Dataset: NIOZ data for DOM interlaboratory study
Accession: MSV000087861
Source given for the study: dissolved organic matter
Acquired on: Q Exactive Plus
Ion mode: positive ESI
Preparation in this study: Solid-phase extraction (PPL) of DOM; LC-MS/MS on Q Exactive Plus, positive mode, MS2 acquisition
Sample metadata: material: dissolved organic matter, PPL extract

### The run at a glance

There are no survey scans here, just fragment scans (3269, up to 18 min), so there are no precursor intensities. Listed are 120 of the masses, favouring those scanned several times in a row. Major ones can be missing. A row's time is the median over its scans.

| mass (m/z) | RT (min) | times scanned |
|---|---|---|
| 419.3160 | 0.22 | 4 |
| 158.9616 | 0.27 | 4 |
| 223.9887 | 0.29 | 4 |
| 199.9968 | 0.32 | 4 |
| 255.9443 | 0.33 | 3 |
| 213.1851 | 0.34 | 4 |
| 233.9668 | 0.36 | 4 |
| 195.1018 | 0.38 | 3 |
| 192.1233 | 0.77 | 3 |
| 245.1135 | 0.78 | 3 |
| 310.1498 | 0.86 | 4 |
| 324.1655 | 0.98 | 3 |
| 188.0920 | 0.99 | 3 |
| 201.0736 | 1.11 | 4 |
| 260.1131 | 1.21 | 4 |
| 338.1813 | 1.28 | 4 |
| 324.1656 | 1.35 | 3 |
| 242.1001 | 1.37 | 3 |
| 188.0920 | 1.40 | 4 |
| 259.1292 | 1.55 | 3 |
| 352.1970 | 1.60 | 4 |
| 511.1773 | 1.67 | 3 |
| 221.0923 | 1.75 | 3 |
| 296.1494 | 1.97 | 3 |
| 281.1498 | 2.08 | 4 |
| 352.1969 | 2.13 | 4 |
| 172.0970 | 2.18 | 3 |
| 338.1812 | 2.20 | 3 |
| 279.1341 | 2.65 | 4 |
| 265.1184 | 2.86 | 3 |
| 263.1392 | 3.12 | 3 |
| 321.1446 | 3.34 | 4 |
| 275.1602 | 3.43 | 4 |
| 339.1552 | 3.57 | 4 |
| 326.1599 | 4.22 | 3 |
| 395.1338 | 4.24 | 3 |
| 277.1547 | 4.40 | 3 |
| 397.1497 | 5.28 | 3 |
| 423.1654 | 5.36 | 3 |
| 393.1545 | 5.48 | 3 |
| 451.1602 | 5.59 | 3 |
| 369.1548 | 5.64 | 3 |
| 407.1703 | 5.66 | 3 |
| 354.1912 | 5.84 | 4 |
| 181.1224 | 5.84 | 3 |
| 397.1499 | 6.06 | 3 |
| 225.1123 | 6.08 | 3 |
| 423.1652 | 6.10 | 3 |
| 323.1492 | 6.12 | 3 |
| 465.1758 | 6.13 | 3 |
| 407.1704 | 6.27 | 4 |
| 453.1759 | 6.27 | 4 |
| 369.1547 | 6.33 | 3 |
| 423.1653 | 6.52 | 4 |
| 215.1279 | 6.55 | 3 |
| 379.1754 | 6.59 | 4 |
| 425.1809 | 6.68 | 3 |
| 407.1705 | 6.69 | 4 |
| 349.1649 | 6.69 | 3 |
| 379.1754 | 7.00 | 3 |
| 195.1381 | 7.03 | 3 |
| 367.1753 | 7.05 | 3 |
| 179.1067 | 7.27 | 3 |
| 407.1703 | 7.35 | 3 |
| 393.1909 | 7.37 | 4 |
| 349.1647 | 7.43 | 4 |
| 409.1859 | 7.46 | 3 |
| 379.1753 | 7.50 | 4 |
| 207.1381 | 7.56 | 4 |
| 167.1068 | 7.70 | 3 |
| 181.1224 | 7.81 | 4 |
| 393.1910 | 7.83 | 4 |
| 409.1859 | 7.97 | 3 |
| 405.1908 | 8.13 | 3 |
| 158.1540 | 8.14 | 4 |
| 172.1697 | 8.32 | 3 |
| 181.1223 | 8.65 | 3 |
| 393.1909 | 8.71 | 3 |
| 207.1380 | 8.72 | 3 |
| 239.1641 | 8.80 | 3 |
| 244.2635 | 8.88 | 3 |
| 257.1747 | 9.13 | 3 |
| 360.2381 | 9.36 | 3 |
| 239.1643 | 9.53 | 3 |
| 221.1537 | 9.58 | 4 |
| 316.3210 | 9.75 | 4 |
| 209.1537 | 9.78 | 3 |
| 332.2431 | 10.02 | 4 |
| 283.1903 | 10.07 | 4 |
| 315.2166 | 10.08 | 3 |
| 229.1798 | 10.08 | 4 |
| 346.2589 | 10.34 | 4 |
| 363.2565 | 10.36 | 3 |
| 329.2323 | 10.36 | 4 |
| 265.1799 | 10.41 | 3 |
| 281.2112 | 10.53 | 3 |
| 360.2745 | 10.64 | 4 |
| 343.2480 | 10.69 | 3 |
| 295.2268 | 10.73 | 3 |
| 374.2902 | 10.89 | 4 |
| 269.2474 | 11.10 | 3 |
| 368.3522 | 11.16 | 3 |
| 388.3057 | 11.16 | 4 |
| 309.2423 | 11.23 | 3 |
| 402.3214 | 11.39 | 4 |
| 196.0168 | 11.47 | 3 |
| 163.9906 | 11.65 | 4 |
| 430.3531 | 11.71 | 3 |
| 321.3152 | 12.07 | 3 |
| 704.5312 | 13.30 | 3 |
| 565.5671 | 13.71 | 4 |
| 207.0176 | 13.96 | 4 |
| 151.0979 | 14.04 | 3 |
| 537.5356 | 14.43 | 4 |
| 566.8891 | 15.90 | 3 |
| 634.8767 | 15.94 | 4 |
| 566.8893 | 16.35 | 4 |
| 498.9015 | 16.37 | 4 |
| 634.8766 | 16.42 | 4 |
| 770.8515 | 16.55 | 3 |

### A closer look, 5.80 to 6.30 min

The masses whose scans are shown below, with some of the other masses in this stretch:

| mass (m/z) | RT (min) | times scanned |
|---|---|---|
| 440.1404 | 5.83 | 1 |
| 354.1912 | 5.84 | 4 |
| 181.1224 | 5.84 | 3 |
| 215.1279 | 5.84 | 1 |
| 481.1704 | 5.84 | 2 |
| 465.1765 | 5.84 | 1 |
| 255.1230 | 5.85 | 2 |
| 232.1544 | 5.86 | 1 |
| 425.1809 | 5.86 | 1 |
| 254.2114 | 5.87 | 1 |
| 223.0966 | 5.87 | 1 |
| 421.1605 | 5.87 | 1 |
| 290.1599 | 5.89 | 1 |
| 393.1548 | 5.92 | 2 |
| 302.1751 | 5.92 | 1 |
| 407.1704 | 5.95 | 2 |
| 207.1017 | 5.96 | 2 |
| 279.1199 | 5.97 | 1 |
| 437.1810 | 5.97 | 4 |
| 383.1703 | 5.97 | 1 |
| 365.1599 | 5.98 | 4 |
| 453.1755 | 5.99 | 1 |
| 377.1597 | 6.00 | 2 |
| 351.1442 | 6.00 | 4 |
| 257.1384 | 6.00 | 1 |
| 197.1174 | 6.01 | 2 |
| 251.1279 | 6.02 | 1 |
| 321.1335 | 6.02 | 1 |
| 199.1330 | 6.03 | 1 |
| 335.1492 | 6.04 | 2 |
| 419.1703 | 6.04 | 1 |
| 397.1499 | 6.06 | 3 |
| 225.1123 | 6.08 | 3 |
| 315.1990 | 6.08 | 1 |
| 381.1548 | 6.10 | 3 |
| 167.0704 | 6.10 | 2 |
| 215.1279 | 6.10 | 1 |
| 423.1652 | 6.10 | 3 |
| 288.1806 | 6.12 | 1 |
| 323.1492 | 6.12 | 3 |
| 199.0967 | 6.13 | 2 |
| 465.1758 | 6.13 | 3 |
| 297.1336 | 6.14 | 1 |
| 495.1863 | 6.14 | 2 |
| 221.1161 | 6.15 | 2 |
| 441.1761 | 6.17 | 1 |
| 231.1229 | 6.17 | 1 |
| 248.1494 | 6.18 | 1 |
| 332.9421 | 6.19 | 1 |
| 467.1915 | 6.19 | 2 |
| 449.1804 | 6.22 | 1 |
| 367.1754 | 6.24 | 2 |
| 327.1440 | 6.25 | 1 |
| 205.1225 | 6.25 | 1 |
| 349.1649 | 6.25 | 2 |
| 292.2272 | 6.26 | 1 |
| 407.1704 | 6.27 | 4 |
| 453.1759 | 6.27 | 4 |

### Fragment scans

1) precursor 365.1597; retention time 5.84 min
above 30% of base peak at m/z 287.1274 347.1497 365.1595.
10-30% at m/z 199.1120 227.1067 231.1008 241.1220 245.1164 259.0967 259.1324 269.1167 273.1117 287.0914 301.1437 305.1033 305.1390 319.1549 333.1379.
Precursor loses H2O to 347.1497, CH2O2 to 319.1549, C2H4O2 to 305.1390, CH2O2 + H2O to 301.1437. Likely formula C19H24O7 ([M+H]+, ion C19H25O7+).

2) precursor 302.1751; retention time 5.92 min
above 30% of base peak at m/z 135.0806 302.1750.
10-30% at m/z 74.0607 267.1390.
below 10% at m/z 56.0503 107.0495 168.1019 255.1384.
Precursor loses H2O + NH3 to 267.1390. Tentatively 4-[2-[4-(3-amino-2-hydroxypropoxy)phenyl]propan-2-yl]phenol, CC(C)(c1ccc(O)cc1)c1ccc(OCC(O)CN)cc1 (C18H23NO3, [M+H]+). Class: Benzene and substituted derivatives.
Structure candidates, most likely first:
4-[2-[4-(3-amino-2-hydroxypropoxy)phenyl]propan-2-yl]phenol, CC(C)(c1ccc(O)cc1)c1ccc(OCC(O)CN)cc1 as [M+H]+, p=0.60
4-[2-[4-(oxiran-2-ylmethoxy)phenyl]propan-2-yl]phenol, CC(C)(c1ccc(O)cc1)c1ccc(OCC2CO2)cc1 as [M+NH4]+, p=0.03
none of these, p=0.37

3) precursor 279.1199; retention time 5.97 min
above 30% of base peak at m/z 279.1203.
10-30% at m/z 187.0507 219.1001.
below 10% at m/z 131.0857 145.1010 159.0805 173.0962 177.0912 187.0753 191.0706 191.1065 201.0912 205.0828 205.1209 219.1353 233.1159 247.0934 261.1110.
Precursor loses H2O to 261.1110, CH4O to 247.0934, CH2O2 to 233.1159, C2H4O2 to 219.1001. Ion formula probably C13H20NaO5+. This ion alone may not settle the call.

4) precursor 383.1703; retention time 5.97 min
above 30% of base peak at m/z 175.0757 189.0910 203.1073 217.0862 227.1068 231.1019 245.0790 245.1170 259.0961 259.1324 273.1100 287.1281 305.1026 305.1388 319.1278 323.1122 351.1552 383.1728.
Precursor loses C6H12O6 to 203.1073. Assigned ions: 305.1388 C17H21O5+, 287.1281 C17H19O4+, 203.1073 C13H15O2+. Likely formula C19H26O8 ([M+H]+, ion C19H27O8+).

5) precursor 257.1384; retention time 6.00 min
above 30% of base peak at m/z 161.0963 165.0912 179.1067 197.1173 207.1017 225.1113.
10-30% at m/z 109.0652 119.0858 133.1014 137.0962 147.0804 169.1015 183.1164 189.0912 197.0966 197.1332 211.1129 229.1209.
Precursor loses C2H4O2 to 197.1173. Likely formula C13H20O5 ([M+H]+, ion C13H21O5+).

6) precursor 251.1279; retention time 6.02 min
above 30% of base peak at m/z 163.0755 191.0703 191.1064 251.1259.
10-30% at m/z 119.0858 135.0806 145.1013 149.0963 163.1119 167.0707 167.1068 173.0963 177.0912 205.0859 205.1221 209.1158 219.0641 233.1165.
Precursor loses CH2O2 to 205.1221, C2H6O to 205.0859, C2H4O2 to 191.1064, C5H8O4 to 119.0858. By mass alone: 173.0963 C12H13O+, 163.1119 C11H15O+, 149.0963 C10H13O+, 145.1013 C11H13+, 135.0806 C9H11O+.

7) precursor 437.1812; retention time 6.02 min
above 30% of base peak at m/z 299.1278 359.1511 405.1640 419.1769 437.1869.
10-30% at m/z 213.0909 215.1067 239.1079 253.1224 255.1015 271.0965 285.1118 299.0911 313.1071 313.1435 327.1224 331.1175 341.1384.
The ion is C22H29O9+.

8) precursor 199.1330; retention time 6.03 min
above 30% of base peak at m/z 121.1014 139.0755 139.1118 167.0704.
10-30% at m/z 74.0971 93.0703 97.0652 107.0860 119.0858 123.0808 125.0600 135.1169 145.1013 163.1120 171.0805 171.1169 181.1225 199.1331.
Precursor loses H2O to 181.1225, 2 H2O to 163.1120, 3 H2O to 145.1013, C2H4O2 to 139.1118. Likely formula C11H18O3 ([M+H]+, ion C11H19O3+).

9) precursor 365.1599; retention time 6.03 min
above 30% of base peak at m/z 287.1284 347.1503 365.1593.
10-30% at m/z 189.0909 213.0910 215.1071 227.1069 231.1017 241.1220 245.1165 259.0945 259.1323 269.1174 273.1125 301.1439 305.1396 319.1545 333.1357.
Fragments: 347.1503 C19H23O6+, 319.1545 C18H23O5+, 305.1396 C17H21O5+, 287.1284 C17H19O4+. The ion is C19H25O7+.

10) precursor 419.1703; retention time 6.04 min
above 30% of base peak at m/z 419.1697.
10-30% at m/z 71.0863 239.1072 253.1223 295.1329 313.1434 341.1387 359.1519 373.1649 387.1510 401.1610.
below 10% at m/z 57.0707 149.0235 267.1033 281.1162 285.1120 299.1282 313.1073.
Precursor loses H2O to 401.1610, CH2O2 to 373.1649, C6H12O6 to 239.1072. Likely formula C22H26O8 ([M+H]+, ion C22H27O8+).

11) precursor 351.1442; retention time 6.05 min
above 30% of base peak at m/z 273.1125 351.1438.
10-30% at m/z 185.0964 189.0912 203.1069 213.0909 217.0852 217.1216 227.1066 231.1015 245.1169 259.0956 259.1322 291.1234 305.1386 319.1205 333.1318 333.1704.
Fragment formulas: 291.1234 C16H19O5+, 273.1125 C16H17O4+. Likely formula C18H22O7 ([M+H]+, ion C18H23O7+).

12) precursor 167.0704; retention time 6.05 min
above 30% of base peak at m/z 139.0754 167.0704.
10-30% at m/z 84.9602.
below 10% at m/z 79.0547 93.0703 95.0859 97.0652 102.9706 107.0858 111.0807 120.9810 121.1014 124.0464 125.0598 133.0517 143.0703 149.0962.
Precursor loses CO to 139.0754. Fragments: 139.0754 C8H11O2+, 125.0598 C7H9O2+, 97.0652 C6H9O+. Ion formula probably C9H11O3+.
Structure candidates for C9H10O3 [M+H]+, most likely first:
3,5-Dimethoxybenzaldehyde, COc1cc(C=O)cc(OC)c1, p=0.27
none of these, p=0.73

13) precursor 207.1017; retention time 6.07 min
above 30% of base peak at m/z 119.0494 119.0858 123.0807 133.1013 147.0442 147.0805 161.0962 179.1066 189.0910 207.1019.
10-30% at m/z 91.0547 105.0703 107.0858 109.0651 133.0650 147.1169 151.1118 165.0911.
Fragment formulas: 179.1066 C11H15O2+, 161.0962 C11H13O+, 147.0805 C10H11O+, 123.0807 C8H11O+. The ion is C12H15O3+.

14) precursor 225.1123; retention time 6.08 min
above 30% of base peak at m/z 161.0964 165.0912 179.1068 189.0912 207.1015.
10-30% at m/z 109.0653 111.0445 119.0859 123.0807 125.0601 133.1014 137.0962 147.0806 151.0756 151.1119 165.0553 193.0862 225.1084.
Fragment formulas: 207.1015 C12H15O3+, 189.0912 C12H13O2+, 179.1068 C11H15O2+, 165.0912 C10H13O2+, 161.0964 C11H13O+, 119.0859 C9H11+. The ion is C12H17O4+.

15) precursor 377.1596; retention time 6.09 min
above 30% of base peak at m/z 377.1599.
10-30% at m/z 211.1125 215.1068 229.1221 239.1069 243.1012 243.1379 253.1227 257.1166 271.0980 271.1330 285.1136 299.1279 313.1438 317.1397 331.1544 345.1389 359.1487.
Precursor loses CH2O2 to 331.1544, C2H4O2 to 317.1397, CH2O2 + H2O to 313.1438, C6H10O5 to 215.1068. Likely formula C20H24O7 ([M+H]+, ion C20H25O7+).

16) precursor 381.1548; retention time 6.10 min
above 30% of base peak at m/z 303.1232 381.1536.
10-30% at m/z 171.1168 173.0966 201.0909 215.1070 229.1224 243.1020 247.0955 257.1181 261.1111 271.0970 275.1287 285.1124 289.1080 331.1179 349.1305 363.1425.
Likely formula C19H24O8 ([M+H]+, ion C19H25O8+).

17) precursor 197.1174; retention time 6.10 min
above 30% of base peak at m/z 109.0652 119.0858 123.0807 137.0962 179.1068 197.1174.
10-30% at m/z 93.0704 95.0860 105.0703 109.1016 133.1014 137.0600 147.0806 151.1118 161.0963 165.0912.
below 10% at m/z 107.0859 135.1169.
Fragment formulas: 179.1068 C11H15O2+, 137.0962 C9H13O+, 123.0807 C8H11O+, 119.0858 C9H11+, 109.0652 C7H9O+, 95.0860 C7H11+. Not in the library, but it fragments like Methyl jasmonate (CCC=CCC1C(=O)CCC1CC(=O)OC) offset by -28.0313 = -C2H4. So [M+H]+ of C11H16O3. The scaffold is a hypothesis.

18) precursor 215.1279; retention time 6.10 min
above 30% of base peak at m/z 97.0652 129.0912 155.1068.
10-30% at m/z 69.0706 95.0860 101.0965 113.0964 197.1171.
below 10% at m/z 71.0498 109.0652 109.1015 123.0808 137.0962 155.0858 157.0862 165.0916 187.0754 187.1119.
Likely formula C11H18O4 ([M+H]+, ion C11H19O4+).

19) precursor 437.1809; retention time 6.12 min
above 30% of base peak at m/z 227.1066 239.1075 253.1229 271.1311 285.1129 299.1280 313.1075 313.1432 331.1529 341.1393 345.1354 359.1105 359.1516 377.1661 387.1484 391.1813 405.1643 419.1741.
Assigned ions: 345.1354 C19H21O6+, 341.1393 C20H21O5+, 299.1280 C18H19O4+, 285.1129 C17H17O4+, 253.1229 C17H17O2+, 239.1075 C16H15O2+. Likely formula C22H28O9 ([M+H]+, ion C22H29O9+).

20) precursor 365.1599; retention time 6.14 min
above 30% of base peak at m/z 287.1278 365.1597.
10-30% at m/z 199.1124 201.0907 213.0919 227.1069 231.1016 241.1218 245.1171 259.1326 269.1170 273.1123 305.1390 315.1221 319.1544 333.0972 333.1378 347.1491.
Likely formula C19H24O7 ([M+H]+, ion C19H25O7+).

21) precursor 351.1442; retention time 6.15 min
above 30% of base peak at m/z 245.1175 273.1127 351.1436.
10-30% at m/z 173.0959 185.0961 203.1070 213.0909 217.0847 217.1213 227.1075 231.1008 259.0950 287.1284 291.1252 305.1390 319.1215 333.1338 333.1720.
Precursor loses H2O to 333.1338, CH2O2 to 305.1390, CH2O2 + H2O to 287.1284. Likely formula C18H22O7 ([M+H]+, ion C18H23O7+).

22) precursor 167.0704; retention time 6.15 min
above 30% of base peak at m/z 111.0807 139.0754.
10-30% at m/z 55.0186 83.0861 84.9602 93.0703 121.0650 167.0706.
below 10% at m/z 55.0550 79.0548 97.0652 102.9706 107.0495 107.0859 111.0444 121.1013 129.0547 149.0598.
Assigned product ions: 139.0754 C8H11O2+, 111.0807 C7H11O+, 83.0861 C6H11+, 55.0186 C3H3O+. The ion is C9H11O3+.

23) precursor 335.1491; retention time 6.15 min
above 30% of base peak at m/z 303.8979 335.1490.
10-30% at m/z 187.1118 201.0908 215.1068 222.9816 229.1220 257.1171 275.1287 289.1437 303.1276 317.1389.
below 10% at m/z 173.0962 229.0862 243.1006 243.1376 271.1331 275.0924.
Precursor loses H2O to 317.1389, CH2O2 to 289.1437, C2H4O2 to 275.1287. Assigned product ions: 289.1437 C17H21O4+, 275.1287 C16H19O4+, 215.1068 C14H15O2+. Ion formula probably C18H23O6+.

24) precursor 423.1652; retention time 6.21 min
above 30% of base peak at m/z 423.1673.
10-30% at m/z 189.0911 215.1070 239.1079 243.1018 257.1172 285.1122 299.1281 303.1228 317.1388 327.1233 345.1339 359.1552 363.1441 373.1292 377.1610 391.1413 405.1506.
Precursor loses CH4O to 391.1413, CH2O2 to 377.1610, C2H4O2 to 363.1441, C6H12O6 to 243.1018. Likely formula C21H26O9 ([M+H]+, ion C21H27O9+).

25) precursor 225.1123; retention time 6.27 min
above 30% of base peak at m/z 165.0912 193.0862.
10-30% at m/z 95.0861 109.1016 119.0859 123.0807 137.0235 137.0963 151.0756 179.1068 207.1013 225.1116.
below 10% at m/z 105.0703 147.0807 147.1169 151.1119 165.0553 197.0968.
Assigned product ions: 193.0862 C11H13O3+, 165.0912 C10H13O2+. Likely formula C12H16O4 ([M+H]+, ion C12H17O4+).

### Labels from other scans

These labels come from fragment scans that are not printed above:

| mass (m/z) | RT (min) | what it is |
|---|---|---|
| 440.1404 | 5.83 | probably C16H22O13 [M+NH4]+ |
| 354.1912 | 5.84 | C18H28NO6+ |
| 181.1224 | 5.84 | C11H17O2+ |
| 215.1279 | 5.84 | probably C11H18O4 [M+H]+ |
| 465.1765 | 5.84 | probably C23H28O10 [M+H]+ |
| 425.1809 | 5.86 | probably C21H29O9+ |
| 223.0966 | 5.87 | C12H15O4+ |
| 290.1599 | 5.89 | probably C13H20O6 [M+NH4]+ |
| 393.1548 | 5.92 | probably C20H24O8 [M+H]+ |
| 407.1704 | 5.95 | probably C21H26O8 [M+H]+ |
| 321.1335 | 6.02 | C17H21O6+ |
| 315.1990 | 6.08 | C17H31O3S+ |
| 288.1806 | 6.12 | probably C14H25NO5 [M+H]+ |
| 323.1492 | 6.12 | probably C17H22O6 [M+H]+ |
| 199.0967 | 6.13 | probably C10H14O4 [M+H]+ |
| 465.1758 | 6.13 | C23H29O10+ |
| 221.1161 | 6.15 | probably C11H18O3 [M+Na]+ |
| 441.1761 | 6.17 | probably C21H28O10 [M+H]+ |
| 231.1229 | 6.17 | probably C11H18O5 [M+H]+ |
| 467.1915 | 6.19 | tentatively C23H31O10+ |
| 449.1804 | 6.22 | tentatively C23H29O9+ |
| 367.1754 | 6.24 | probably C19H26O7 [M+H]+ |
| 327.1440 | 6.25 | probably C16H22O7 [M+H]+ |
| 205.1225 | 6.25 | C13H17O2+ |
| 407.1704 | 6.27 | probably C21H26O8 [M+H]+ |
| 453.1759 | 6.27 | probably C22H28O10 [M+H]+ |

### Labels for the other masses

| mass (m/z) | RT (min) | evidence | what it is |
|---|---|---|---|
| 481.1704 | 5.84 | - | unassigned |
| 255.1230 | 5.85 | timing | probably [M+H-H2O]+ of the molecule that gives 290.1599 (C13H20O6) |
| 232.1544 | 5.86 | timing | probably [M+NH4]+ of the molecule that gives 215.1279 (C11H18O4) |
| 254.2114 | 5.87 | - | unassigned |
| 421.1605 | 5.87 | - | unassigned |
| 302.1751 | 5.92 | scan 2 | tentatively 4-[2-[4-(3-amino-2-hydroxypropoxy)phenyl]propan-2-yl]phenol, C18H23NO3 [M+H]+, usually a lab contaminant |
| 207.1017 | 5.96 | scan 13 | C12H15O3+ |
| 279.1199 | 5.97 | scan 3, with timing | probably [M+Na]+ of the molecule that gives 257.1384 (C13H20O5) |
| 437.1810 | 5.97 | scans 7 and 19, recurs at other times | probably C22H28O9 [M+H]+ (perhaps background, or a peak's tail) |
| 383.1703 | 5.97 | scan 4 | probably C19H26O8 [M+H]+ |
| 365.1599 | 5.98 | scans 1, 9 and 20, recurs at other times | probably C19H24O7 [M+H]+ (perhaps background, or a peak's tail) |
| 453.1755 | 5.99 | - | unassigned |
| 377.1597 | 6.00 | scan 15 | probably C20H24O7 [M+H]+ |
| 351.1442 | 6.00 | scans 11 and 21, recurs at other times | probably C18H22O7 [M+H]+ (perhaps background, or a peak's tail) |
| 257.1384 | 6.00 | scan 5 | probably C13H20O5 [M+H]+ |
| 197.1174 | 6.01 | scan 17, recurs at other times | probably C11H16O3 [M+H]+ (perhaps background, or a peak's tail) |
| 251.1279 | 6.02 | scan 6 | unassigned |
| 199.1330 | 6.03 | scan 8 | probably C11H18O3 [M+H]+ |
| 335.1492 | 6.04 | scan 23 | tentatively C18H23O6+ |
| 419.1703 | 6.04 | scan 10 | probably C22H26O8 [M+H]+ |
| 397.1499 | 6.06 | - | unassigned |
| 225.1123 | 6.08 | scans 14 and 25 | probably C12H16O4 [M+H]+ |
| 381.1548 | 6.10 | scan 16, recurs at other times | probably C19H24O8 [M+H]+ (perhaps background, or a peak's tail) |
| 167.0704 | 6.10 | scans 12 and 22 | tentatively C9H11O3+ |
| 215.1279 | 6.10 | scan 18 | probably C11H18O4 [M+H]+ |
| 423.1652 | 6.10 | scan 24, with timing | probably [M+H-H2O]+ of the molecule that gives 441.1761 (C21H28O10) |
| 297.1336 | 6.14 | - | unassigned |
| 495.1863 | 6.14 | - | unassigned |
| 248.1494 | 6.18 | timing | probably [M+NH4]+ of the molecule that gives 231.1229 (C11H18O5) |
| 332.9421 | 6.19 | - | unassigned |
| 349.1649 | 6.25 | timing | probably [M+H-H2O]+ of the molecule that gives 367.1754 (C19H26O7) |
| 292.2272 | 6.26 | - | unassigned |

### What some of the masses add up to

- At 5.84 min, 2 masses probably come from one molecule, C11H18O4: 215.1279 [M+H]+ and 232.1544 [M+NH4]+.
- At 5.89 min, 2 masses probably come from one molecule, C13H20O6: 290.1599 [M+NH4]+ and 255.1230 [M+H-H2O]+.
- At 6.00 min, 2 masses probably come from one molecule, C13H20O5: 257.1384 [M+H]+ and 279.1199 [M+Na]+.
- At 6.17 min, 2 masses probably come from one molecule, C21H28O10: 441.1761 [M+H]+ and 423.1652 [M+H-H2O]+.
- At 6.17 min, 2 masses probably come from one molecule, C11H18O5: 231.1229 [M+H]+ and 248.1494 [M+NH4]+.
- At 6.24 min, 2 masses probably come from one molecule, C19H26O7: 367.1754 [M+H]+ and 349.1649 [M+H-H2O]+.